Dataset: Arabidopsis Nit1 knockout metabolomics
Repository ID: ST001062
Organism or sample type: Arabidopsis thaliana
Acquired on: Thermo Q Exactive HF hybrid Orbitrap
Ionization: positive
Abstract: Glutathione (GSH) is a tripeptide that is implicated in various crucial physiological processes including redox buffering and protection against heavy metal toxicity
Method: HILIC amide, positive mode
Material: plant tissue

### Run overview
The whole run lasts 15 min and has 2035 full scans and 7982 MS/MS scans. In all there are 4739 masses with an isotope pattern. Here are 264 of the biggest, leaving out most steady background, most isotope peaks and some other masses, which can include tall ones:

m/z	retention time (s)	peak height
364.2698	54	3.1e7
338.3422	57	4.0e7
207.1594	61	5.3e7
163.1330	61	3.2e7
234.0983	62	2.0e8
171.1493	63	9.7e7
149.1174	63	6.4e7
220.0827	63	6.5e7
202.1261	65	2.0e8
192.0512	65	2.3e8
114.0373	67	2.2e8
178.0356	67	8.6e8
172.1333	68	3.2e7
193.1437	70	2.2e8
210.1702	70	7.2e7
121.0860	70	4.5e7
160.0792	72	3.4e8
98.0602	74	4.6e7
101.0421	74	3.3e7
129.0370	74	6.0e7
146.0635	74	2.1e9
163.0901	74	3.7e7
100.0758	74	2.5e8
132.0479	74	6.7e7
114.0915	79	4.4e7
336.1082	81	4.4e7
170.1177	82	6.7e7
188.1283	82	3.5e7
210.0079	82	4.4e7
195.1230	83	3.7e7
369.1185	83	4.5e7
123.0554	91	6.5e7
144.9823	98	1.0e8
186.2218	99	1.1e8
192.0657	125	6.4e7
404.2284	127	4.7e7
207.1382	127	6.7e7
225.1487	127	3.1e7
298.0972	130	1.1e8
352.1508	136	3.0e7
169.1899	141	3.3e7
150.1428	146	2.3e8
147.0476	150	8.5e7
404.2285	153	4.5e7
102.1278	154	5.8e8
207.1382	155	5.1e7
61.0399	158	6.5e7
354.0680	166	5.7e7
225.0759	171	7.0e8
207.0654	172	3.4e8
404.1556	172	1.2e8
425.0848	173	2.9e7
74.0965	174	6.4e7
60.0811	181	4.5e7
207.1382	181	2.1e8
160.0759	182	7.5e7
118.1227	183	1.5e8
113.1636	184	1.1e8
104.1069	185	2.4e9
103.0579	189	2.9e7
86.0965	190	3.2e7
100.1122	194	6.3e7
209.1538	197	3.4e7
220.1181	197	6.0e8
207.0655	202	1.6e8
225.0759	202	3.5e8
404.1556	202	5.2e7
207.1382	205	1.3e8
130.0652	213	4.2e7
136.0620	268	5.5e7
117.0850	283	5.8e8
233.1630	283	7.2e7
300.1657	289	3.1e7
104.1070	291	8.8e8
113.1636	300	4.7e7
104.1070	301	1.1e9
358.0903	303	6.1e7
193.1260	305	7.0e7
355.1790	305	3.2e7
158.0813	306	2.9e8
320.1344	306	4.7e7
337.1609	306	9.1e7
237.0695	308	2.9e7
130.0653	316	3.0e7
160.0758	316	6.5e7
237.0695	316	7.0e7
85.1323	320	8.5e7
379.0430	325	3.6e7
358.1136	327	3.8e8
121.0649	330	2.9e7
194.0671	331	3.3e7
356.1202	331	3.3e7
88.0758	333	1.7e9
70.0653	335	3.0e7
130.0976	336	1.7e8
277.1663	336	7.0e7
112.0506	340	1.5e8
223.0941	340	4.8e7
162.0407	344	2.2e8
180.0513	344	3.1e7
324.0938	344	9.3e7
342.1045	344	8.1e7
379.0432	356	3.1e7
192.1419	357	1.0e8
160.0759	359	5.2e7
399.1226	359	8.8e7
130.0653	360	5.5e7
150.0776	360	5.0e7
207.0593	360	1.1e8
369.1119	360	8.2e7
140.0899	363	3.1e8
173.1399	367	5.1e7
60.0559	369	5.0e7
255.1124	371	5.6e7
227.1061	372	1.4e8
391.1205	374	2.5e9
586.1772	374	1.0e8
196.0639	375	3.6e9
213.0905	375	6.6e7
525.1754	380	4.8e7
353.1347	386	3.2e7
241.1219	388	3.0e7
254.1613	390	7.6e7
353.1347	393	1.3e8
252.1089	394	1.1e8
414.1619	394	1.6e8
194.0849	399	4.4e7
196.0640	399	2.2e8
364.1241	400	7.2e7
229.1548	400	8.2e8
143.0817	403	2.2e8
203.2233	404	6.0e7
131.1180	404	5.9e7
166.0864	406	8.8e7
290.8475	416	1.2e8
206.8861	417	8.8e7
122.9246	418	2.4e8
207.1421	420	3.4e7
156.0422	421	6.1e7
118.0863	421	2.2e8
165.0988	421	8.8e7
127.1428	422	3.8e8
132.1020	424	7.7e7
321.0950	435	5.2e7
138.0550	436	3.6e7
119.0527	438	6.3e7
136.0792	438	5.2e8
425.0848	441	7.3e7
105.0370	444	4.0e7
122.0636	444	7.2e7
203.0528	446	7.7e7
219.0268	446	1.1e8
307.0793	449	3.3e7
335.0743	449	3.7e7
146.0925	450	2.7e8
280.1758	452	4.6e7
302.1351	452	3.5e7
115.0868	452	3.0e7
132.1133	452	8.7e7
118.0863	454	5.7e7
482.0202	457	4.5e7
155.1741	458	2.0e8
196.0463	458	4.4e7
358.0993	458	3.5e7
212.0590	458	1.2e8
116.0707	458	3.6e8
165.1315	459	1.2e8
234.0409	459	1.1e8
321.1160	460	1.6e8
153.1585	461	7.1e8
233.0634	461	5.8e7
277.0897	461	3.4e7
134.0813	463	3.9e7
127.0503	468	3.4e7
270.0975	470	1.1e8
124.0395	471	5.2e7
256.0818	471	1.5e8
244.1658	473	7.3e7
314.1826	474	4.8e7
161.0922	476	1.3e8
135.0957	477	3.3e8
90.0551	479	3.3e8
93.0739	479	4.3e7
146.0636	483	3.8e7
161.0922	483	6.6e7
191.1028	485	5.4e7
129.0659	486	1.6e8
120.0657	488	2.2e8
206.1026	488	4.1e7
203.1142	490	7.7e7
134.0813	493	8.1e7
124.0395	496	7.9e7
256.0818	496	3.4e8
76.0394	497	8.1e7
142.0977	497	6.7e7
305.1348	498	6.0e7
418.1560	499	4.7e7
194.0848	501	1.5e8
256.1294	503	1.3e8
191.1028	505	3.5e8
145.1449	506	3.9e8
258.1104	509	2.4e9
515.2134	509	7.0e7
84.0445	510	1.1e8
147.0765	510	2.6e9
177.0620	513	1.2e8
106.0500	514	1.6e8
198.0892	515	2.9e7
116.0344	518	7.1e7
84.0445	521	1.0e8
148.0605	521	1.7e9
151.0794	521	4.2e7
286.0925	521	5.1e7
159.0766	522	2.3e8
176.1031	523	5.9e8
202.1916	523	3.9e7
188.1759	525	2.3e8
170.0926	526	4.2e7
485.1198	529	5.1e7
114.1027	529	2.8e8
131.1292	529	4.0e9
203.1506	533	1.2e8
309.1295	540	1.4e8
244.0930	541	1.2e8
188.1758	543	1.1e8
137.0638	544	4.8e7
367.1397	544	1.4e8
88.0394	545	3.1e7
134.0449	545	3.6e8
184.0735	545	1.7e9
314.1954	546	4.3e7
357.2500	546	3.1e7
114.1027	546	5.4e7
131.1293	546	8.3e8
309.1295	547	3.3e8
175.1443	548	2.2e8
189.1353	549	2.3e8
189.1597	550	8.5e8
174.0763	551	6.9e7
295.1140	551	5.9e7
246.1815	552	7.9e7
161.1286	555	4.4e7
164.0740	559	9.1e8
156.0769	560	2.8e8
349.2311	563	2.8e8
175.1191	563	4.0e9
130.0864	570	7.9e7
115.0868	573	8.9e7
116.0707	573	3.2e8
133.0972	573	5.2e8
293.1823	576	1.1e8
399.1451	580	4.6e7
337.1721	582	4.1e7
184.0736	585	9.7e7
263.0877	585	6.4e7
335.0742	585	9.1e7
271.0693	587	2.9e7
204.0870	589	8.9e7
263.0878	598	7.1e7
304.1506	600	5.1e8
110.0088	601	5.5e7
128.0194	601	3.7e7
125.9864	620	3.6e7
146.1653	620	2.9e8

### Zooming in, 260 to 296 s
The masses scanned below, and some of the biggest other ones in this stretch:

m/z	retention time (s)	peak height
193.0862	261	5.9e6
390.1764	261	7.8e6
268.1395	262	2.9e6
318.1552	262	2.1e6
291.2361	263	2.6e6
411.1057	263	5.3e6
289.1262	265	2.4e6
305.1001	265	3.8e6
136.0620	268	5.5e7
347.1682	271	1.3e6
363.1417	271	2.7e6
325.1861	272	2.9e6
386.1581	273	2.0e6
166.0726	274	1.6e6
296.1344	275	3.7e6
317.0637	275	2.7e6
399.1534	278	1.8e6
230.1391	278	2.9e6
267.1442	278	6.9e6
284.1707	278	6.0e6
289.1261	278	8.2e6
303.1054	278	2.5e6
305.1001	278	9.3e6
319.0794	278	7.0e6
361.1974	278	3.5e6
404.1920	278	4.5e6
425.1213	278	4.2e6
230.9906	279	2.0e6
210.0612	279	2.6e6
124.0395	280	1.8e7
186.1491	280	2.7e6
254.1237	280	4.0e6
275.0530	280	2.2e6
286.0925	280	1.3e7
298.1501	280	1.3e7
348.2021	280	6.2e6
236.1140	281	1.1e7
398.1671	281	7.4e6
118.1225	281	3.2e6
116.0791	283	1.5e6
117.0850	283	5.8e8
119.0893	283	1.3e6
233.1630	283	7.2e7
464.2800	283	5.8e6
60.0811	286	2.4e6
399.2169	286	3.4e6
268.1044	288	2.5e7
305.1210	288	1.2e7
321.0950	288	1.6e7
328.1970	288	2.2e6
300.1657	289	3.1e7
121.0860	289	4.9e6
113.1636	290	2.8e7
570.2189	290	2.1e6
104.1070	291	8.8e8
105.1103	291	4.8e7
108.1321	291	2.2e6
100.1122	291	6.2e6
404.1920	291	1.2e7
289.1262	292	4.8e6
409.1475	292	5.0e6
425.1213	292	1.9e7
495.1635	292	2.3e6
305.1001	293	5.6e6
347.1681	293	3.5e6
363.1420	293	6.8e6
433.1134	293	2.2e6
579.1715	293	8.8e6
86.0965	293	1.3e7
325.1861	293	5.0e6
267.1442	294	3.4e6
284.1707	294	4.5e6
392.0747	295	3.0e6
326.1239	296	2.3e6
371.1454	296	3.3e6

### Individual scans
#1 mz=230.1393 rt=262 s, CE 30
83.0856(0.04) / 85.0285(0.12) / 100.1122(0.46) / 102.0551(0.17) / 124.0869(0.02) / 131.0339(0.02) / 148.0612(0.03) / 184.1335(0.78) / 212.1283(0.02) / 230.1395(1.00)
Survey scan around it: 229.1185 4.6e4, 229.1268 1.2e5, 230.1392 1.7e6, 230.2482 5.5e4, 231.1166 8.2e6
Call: [M+H]+ of C11H19NO4; best candidate, uncertain: 2-(cyclohexylamino)pentanedioic acid, O=C(O)CCC(NC1CCCCC1)C(=O)O. Confidence 0.61.
Ranked candidates for C11H19NO4 [M+H]+: 2-(cyclohexylamino)pentanedioic acid, O=C(O)CCC(NC1CCCCC1)C(=O)O: 61%; something else: 39%
Fragment ions: 83.0856: C6H11+ loss of C5H9NO4; 85.0285: C4H5O2+ loss of C7H15NO2; 100.1122: C6H14N+ loss of C5H6O4; 102.0551: C4H8NO2+ loss of C7H12O2; 184.1335: C10H18NO2+ loss of CH2O2; 230.1395: precursor

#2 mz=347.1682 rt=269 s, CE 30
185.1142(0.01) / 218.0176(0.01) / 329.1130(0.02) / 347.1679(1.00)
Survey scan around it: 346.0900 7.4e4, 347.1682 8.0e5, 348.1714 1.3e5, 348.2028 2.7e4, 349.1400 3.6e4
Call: The ion is C14H28NaO8+. Another ion of the same compound would help confirm this.

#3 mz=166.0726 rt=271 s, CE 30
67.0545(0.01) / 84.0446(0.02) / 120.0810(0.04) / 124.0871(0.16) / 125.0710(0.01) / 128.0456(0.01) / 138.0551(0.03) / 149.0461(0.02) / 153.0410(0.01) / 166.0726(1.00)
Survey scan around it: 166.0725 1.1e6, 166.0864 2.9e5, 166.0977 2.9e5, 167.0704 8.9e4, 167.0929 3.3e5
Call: Tentative composition C6H8N5O+.

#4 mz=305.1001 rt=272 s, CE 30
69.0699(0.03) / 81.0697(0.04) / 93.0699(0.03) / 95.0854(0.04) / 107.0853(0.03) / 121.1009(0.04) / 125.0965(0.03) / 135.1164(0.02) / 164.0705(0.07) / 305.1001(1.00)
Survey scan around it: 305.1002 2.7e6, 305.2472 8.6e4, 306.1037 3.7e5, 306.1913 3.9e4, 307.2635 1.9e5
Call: Likely formula C14H18O6 ([M+Na]+, ion C14H18NaO6+). A better scan would help confirm this. Confidence 0.72.
Fragment ions: 69.0699: C5H9+; 81.0697: C6H9+; 93.0699: C7H9+; 95.0854: C7H11+; 107.0853: C8H11+ loss of C6H7NaO6; 121.1009: C9H13+ loss of C5H5NaO6; 125.0965: C8H13O+ loss of C6H5NaO5; 135.1164: C10H15+ loss of C4H3NaO6; 305.1001: precursor

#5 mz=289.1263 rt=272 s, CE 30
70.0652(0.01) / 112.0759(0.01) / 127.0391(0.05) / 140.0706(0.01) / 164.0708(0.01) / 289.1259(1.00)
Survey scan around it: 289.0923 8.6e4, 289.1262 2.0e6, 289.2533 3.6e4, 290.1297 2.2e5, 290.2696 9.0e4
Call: Small ions: 140.0706 C7H10NO2+, 127.0391 C6H7O3+, 112.0759 C6H10NO+, 70.0652 C4H8N+.

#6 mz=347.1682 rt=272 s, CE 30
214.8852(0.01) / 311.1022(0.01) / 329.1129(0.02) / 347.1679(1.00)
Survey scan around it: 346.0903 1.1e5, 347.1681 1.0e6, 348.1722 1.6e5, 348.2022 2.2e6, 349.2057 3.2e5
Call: The ion is C14H28NaO8+. Another ion of the same compound would help confirm this.

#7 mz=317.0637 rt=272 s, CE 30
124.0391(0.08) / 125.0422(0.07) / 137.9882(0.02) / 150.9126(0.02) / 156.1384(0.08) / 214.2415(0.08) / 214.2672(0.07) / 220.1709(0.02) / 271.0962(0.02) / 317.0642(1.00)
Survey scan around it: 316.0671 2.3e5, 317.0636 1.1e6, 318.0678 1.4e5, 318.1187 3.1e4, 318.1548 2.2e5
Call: The ion is C11H18KO8+. Another ion of the same compound would help confirm this.

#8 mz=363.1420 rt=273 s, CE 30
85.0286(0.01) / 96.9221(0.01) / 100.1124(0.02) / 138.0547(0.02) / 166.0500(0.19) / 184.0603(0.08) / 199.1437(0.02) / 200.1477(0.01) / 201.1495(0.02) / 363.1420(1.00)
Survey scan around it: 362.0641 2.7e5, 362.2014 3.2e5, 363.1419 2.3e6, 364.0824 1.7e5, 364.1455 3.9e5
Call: Comes out with scan 2, and together they fit one molecule, C14H28O8, as [M+Na]+ there and [M+K]+ here. The ion is then C14H28KO8+.

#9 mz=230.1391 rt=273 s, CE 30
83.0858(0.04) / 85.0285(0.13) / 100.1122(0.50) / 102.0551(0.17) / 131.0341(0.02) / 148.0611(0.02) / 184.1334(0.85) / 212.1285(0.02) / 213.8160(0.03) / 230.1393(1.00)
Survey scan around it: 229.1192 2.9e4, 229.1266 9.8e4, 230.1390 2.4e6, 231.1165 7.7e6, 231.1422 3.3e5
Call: [M+H]+ of C11H19NO4; best candidate, uncertain: 2-(cyclohexylamino)pentanedioic acid, O=C(O)CCC(NC1CCCCC1)C(=O)O. Confidence 0.61.
Ranked candidates for C11H19NO4 [M+H]+: 2-(cyclohexylamino)pentanedioic acid, O=C(O)CCC(NC1CCCCC1)C(=O)O: 61%; something else: 39%
Fragment ions: 83.0858: C6H11+ loss of C5H9NO4; 85.0285: C4H5O2+ loss of C7H15NO2; 100.1122: C6H14N+ loss of C5H6O4; 102.0551: C4H8NO2+ loss of C7H12O2; 184.1334: C10H18NO2+ loss of CH2O2; 230.1393: precursor

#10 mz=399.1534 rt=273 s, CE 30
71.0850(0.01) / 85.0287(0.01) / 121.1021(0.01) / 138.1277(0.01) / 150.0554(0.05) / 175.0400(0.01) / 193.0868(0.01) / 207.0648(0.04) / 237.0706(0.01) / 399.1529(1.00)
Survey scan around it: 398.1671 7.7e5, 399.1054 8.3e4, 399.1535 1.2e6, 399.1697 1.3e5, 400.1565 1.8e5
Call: Likely formula C16H28N2O7 ([M+K]+, ion C16H28KN2O7+). Another ion of the same compound would help confirm this. Confidence 0.89.
Fragment ions: 71.0850: C5H11+; 85.0287: C4H5O2+; 121.1021: C9H13+; 138.1277: C9H16N+; 150.0554: C8H8NO2+; 175.0400: C10H7O3+; 193.0868: C11H13O3+; 207.0648: C11H11O4+; 399.1529: precursor

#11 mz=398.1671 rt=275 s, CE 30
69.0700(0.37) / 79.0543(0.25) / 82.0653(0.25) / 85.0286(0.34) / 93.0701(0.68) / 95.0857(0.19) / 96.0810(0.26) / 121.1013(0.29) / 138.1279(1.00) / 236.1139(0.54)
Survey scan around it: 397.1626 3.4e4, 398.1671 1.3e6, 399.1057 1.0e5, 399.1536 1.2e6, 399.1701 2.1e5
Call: Tentatively 8-methylthiooctylglucosinolate, CSCCCCCCCCC(=NO)SC1OC(CO)C(O)C(O)C1O or a related isomer (C16H31NO6S2, [M+H]+). Confidence 0.63. Class: Organooxygen compounds.
Ranked candidates for C16H31NO6S2 [M+H]+: 8-methylthiooctylglucosinolate, CSCCCCCCCCC(=NO)SC1OC(CO)C(O)C(O)C1O: 32%; something else: 68%
Fragment ions: 69.0700: C5H9+; 79.0543: C6H7+; 82.0653: C5H8N+; 85.0286: C4H5O2+; 93.0701: C7H9+; 95.0857: C7H11+; 96.0810: C6H10N+; 121.1013: C9H13+; 138.1279: C9H16N+; 236.1139: C10H22NOS2+ loss of C6H10O5

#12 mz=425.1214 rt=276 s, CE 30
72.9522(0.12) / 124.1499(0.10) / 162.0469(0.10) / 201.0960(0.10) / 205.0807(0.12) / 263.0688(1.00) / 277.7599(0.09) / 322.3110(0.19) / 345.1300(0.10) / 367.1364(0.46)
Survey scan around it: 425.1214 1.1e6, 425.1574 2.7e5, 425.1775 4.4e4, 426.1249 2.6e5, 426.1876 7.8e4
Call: Tentative composition C21H22NaO8+. A better scan would help confirm this. Confidence 0.72.
Fragment ions: 263.0688: C15H12NaO3+ loss of C6H10O5

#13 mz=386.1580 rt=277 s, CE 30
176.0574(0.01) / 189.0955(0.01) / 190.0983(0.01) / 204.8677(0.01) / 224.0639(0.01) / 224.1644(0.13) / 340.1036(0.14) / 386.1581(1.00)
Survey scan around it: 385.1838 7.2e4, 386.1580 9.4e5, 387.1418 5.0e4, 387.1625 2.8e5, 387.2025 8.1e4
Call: The ion is C16H29KNO7+. Another ion of the same compound would help confirm this.

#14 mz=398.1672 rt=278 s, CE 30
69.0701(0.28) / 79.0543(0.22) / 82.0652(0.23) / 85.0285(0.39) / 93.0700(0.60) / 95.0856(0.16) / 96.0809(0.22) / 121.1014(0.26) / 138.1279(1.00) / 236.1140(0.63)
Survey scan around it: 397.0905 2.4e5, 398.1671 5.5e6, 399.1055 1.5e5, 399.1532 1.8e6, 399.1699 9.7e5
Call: Tentatively 8-methylthiooctylglucosinolate, CSCCCCCCCCC(=NO)SC1OC(CO)C(O)C(O)C1O or a related isomer (C16H31NO6S2, [M+H]+). Confidence 0.63. Class: Organooxygen compounds.
Ranked candidates for C16H31NO6S2 [M+H]+: 8-methylthiooctylglucosinolate, CSCCCCCCCCC(=NO)SC1OC(CO)C(O)C(O)C1O: 32%; something else: 68%
Fragment ions: 69.0701: C5H9+; 79.0543: C6H7+; 82.0652: C5H8N+; 85.0285: C4H5O2+; 93.0700: C7H9+; 95.0856: C7H11+; 96.0809: C6H10N+; 121.1014: C9H13+; 138.1279: C9H16N+; 236.1140: C10H22NOS2+ loss of C6H10O5

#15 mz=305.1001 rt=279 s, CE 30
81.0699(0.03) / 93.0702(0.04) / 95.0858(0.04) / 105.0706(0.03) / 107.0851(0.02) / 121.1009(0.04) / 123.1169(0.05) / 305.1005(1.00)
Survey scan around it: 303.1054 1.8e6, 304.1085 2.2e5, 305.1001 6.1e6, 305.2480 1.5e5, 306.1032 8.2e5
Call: Likely formula C14H18O6 ([M+Na]+, ion C14H18NaO6+). A better scan would help confirm this. Confidence 0.72.
Fragment ions: 81.0699: C6H9+; 93.0702: C7H9+; 95.0858: C7H11+; 105.0706: C8H9+; 107.0851: C8H11+ loss of C6H7NaO6; 121.1009: C9H13+ loss of C5H5NaO6; 123.1169: C9H15+ loss of C5H3NaO6; 305.1005: precursor

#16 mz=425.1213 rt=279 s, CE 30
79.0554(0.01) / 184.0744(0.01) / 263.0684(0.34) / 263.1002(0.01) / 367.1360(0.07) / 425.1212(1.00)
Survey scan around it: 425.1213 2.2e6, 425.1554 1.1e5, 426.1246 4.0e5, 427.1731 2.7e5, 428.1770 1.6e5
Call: The ion is C21H22NaO8+. A better scan would help confirm this. Confidence 0.90.
Fragment ions: 263.0684: C15H12NaO3+ loss of C6H10O5; 425.1212: precursor

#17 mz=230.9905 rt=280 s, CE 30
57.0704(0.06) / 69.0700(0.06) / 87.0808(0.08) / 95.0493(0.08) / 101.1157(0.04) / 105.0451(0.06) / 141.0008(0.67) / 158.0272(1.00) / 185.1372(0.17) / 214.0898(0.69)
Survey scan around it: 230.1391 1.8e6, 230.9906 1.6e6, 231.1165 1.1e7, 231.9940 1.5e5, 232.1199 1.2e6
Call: No confident match or formula. The spectrum may be mixed.

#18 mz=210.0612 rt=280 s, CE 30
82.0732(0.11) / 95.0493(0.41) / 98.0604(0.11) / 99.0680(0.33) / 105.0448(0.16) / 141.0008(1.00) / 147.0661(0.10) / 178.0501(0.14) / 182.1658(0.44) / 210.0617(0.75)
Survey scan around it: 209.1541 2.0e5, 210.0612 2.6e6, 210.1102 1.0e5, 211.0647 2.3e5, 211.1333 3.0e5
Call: Unassigned.

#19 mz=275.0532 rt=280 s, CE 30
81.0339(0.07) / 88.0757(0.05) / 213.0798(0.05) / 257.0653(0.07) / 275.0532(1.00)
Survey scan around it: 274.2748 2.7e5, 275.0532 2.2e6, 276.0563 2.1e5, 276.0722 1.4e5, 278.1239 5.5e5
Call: The ion is C9H16KO7+. Another ion of the same compound would help confirm this.

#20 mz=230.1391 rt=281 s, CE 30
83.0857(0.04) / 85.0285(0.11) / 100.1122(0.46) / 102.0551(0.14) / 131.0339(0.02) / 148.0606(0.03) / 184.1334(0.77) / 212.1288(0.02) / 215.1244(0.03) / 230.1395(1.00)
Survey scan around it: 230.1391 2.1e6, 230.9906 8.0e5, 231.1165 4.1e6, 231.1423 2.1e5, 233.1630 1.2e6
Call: [M+H]+ of C11H19NO4; best candidate, uncertain: 2-(cyclohexylamino)pentanedioic acid, O=C(O)CCC(NC1CCCCC1)C(=O)O. Confidence 0.61.
Ranked candidates for C11H19NO4 [M+H]+: 2-(cyclohexylamino)pentanedioic acid, O=C(O)CCC(NC1CCCCC1)C(=O)O: 61%; something else: 39%
Fragment ions: 83.0857: C6H11+ loss of C5H9NO4; 85.0285: C4H5O2+ loss of C7H15NO2; 100.1122: C6H14N+ loss of C5H6O4; 102.0551: C4H8NO2+ loss of C7H12O2; 184.1334: C10H18NO2+ loss of CH2O2; 230.1395: precursor

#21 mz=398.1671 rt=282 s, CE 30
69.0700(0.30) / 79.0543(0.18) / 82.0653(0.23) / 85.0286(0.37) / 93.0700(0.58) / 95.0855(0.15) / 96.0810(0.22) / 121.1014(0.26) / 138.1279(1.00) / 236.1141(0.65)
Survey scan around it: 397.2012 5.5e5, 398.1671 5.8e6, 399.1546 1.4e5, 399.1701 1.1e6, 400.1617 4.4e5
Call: Tentatively 8-methylthiooctylglucosinolate, CSCCCCCCCCC(=NO)SC1OC(CO)C(O)C(O)C1O or a related isomer (C16H31NO6S2, [M+H]+). Confidence 0.63. Class: Organooxygen compounds.
Ranked candidates for C16H31NO6S2 [M+H]+: 8-methylthiooctylglucosinolate, CSCCCCCCCCC(=NO)SC1OC(CO)C(O)C(O)C1O: 32%; something else: 68%
Fragment ions: 69.0700: C5H9+; 79.0543: C6H7+; 82.0653: C5H8N+; 85.0286: C4H5O2+; 93.0700: C7H9+; 95.0855: C7H11+; 96.0810: C6H10N+; 121.1014: C9H13+; 138.1279: C9H16N+; 236.1141: C10H22NOS2+ loss of C6H10O5

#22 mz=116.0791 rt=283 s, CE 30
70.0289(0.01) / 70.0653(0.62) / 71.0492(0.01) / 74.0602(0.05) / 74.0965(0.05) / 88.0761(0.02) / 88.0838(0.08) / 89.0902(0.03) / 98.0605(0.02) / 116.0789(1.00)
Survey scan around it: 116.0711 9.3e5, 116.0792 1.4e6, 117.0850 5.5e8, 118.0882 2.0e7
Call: Neutral losses: CO to 88.0838.

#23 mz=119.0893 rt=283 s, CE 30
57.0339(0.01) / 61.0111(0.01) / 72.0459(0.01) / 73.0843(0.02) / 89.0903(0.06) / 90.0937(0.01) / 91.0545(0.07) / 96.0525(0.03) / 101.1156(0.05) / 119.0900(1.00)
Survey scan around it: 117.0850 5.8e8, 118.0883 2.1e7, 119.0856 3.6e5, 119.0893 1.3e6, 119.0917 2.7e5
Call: No confident match or formula. The spectrum may be mixed.

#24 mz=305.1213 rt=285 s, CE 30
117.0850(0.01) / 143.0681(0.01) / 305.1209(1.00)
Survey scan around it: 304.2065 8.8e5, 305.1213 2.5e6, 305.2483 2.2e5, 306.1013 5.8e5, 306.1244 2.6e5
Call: Tentative composition C11H22NaO8+. Confidence 0.81.
Fragment ions: 143.0681: C5H12NaO3+ loss of C6H10O5; 305.1209: precursor

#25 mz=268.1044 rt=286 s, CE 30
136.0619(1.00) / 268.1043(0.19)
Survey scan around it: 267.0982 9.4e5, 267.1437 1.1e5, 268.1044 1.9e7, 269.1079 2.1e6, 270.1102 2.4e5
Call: [M+H]+ of C10H13N5O4; best candidate, uncertain: Adenosine, Nc1ncnc2c1ncn2C1OC(CO)C(O)C1O. A better scan would help confirm this. Confidence 0.68.
Ranked candidates for C10H13N5O4 [M+H]+: Adenosine, Nc1ncnc2c1ncn2C1OC(CO)C(O)C1O: 68%; something else: 32%
Fragment ions: 136.0619: C5H6N5+ loss of C5H8O4; 268.1043: precursor

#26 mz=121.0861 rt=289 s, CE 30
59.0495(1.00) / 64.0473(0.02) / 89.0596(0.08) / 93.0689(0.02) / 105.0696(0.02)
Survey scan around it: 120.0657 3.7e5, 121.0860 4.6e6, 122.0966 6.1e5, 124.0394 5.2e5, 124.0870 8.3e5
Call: [M+H]+ of C5H12O3; best candidate, uncertain: 2-(2-Methoxyethoxy)ethanol, COCCOCCO. Confidence 0.64. Class: Organooxygen compounds.
Ranked candidates for C5H12O3 [M+H]+: 2-(2-Methoxyethoxy)ethanol, COCCOCCO: 64%; something else: 36%
Fragment ions: 59.0495: C3H7O+ loss of C2H6O2; 89.0596: C4H9O2+ loss of CH4O

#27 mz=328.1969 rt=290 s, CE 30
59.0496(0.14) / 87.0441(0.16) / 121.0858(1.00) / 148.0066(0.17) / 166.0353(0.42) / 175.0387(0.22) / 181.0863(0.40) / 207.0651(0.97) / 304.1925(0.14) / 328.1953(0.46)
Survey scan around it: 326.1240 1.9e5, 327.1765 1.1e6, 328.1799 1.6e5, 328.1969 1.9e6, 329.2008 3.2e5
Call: Small ions: 121.0858 C5H13O3+, 87.0441 C4H7O2+, 59.0496 C3H7O+.

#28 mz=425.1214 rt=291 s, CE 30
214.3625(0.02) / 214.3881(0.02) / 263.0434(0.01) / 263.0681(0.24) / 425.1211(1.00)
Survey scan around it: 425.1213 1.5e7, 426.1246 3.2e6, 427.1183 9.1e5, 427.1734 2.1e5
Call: Likely formula C18H26O9 ([M+K]+, ion C18H26KO9+). Another ion of the same compound would help confirm this. Confidence 0.93.
Fragment ions: 263.0681: C12H16KO4+ loss of C6H10O5; 425.1211: precursor

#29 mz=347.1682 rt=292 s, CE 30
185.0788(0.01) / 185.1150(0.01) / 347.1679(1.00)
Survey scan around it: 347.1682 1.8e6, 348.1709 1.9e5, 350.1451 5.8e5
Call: Tentative composition C14H28NaO8+. Confidence 0.89.
Fragment ions: 185.0788: C7H14NaO4+ loss of C7H14O4; 185.1150: C8H18NaO3+ loss of C6H10O5; 347.1679: precursor

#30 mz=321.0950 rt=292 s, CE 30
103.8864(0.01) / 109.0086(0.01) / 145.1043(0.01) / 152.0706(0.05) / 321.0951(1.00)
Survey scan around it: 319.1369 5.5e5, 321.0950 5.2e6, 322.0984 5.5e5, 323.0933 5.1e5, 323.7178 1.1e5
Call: Appears at about the same time as scan 24, and together they fit one molecule, C11H22O8, as [M+Na]+ there and [M+K]+ here. The ion is then C11H22KO8+.

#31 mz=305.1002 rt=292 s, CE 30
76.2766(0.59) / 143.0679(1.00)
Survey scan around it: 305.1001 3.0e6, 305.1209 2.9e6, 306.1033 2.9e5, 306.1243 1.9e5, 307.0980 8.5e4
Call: The ion is C11H22KO7+. Another ion of the same compound would help confirm this.

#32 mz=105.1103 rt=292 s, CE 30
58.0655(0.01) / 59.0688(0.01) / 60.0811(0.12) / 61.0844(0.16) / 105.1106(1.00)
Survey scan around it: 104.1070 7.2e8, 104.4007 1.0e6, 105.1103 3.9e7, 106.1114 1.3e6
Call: Tentative composition C5H14NO+. The selected precursor is its M+1 isotope peak.

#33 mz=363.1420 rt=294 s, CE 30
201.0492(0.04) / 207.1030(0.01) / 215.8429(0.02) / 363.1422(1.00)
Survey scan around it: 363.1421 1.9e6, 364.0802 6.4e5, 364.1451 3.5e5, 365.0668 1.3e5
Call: Appears at about the same time as scan 29, and together they fit one molecule, C14H28O8, as [M+Na]+ there and [M+K]+ here. That would make the ion C14H28KO8+.

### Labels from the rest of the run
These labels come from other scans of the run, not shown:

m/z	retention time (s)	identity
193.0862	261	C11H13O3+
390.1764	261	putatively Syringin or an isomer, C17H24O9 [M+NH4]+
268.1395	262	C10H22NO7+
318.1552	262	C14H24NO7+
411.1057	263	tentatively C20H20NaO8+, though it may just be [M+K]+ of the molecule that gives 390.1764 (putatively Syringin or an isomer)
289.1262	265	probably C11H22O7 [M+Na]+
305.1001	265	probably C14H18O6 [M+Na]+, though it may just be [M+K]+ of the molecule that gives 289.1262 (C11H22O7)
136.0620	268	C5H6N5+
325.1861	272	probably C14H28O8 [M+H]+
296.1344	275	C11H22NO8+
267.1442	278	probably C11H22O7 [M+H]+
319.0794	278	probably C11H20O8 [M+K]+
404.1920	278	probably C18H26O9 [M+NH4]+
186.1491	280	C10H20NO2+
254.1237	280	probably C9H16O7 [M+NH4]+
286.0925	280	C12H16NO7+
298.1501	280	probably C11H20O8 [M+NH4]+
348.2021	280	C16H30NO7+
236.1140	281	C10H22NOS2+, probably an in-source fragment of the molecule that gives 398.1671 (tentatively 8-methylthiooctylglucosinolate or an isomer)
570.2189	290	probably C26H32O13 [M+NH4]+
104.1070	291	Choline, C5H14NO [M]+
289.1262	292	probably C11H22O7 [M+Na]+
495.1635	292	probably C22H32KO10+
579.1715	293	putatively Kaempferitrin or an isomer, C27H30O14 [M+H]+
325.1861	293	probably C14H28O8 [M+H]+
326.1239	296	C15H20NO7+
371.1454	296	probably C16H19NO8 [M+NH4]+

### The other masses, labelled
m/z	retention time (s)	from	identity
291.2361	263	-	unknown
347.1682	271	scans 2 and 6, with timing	probably [M+Na]+ of the molecule that gives 325.1861 (C14H28O8)
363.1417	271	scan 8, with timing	probably [M+K]+ of the molecule that gives 325.1861 (C14H28O8)
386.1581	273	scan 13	probably C16H29KNO7+
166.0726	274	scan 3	tentatively C6H8N5O+
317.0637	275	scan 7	probably C11H18KO8+
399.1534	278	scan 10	probably C16H28N2O7 [M+K]+
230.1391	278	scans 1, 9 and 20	tentatively 2-(cyclohexylamino)pentanedioic acid, C11H19NO4 [M+H]+
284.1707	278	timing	probably [M+NH4]+ of the molecule that gives 267.1442 (C11H22O7)
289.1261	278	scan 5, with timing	probably [M+Na]+ of the molecule that gives 267.1442 (C11H22O7)
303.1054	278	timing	probably [M+Na]+ of the molecule that gives 319.0794 (C11H20O8)
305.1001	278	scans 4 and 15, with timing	probably C14H18O6 [M+Na]+, though it may just be [M+K]+ of the molecule that gives 267.1442 (C11H22O7)
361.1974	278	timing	probably [M+H]+ of the molecule that gives 399.1534 (C16H28N2O7)
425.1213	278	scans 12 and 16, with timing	tentatively C21H22NaO8+, though it may just be [M+K]+ of the molecule that gives 404.1920 (C18H26O9)
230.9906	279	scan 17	unknown
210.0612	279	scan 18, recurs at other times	unknown (perhaps background, or a peak's tail)
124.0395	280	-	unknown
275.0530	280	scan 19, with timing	probably [M+K]+ of the molecule that gives 254.1237 (C9H16O7)
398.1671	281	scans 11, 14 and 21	tentatively 8-methylthiooctylglucosinolate or an isomer, C16H31NO6S2 [M+H]+
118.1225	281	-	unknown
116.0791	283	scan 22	unknown
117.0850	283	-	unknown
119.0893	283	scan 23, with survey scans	probably an isotope peak of 117.0850
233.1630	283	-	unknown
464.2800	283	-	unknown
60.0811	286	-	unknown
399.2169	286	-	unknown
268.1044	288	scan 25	tentatively Adenosine, C10H13N5O4 [M+H]+
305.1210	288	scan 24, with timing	probably [M+Na]+ of the molecule that gives 321.0950 (C11H22O8)
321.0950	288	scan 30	probably C11H22KO8+, which with 305.1210 and 300.1657 fits [M+K]+ of C11H22O8
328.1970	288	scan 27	unknown
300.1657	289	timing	probably [M+NH4]+ of the molecule that gives 321.0950 (C11H22O8)
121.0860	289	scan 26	tentatively 2-(2-Methoxyethoxy)ethanol, C5H12O3 [M+H]+, usually a lab contaminant
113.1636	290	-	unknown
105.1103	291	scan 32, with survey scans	probably an isotope peak of 104.1070
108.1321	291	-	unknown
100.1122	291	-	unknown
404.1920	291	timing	probably [M+NH4]+ of the molecule that gives 425.1213 (C18H26O9)
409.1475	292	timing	probably [M+Na]+ of the molecule that gives 425.1213 (C18H26O9)
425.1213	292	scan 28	probably C18H26O9 [M+K]+
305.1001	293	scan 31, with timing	probably [M+K]+ of the molecule that gives 289.1262 (C11H22O7)
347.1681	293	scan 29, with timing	probably [M+Na]+ of the molecule that gives 325.1861 (C14H28O8)
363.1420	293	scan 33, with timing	probably [M+K]+ of the molecule that gives 325.1861 (C14H28O8)
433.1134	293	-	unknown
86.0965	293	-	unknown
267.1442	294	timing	probably [M+H]+ of the molecule that gives 289.1262 (C11H22O7)
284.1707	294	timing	probably [M+NH4]+ of the molecule that gives 289.1262 (C11H22O7)
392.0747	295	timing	probably [M+K]+ of the molecule that gives 371.1454 (C16H19NO8)

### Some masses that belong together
- At 272 s, 3 masses probably come from one molecule, C14H28O8: 325.1861 [M+H]+, 347.1682 [M+Na]+ and 363.1417 [M+K]+.
- At 278 s, 2 masses probably come from one molecule, C16H28N2O7: 399.1534 [M+K]+ and 361.1974 [M+H]+.
- At 278 s, 2 masses probably come from one molecule, C11H20O8: 319.0794 [M+K]+ and 303.1054 [M+Na]+.
- At 278 s, 3 masses probably come from one molecule, C11H22O7: 267.1442 [M+H]+, 289.1261 [M+Na]+ and 284.1707 [M+NH4]+.
- At 280 s, 2 masses probably come from one molecule, C9H16O7: 254.1237 [M+NH4]+ and 275.0530 [M+K]+.
- At 281 s, 2 masses probably come from one molecule, tentatively 8-methylthiooctylglucosinolate or an isomer (C16H31NO6S2): 398.1671 [M+H]+ and 236.1140 fragment.
- At 288 s, 3 masses probably come from one molecule, C11H22O8: 321.0950 [M+K]+, 305.1210 [M+Na]+ and 300.1657 [M+NH4]+.
- At 292 s, 3 masses probably come from one molecule, C18H26O9: 425.1213 [M+K]+, 409.1475 [M+Na]+ and 404.1920 [M+NH4]+.
- At 292 s, 4 masses probably come from one molecule, C11H22O7: 289.1262 [M+Na]+, 267.1442 [M+H]+, 284.1707 [M+NH4]+ and 305.1001 [M+K]+.
- At 293 s, 3 masses probably come from one molecule, C14H28O8: 325.1861 [M+H]+, 347.1681 [M+Na]+ and 363.1420 [M+K]+.
- At 296 s, 2 masses probably come from one molecule, C16H19NO8: 371.1454 [M+NH4]+ and 392.0747 [M+K]+.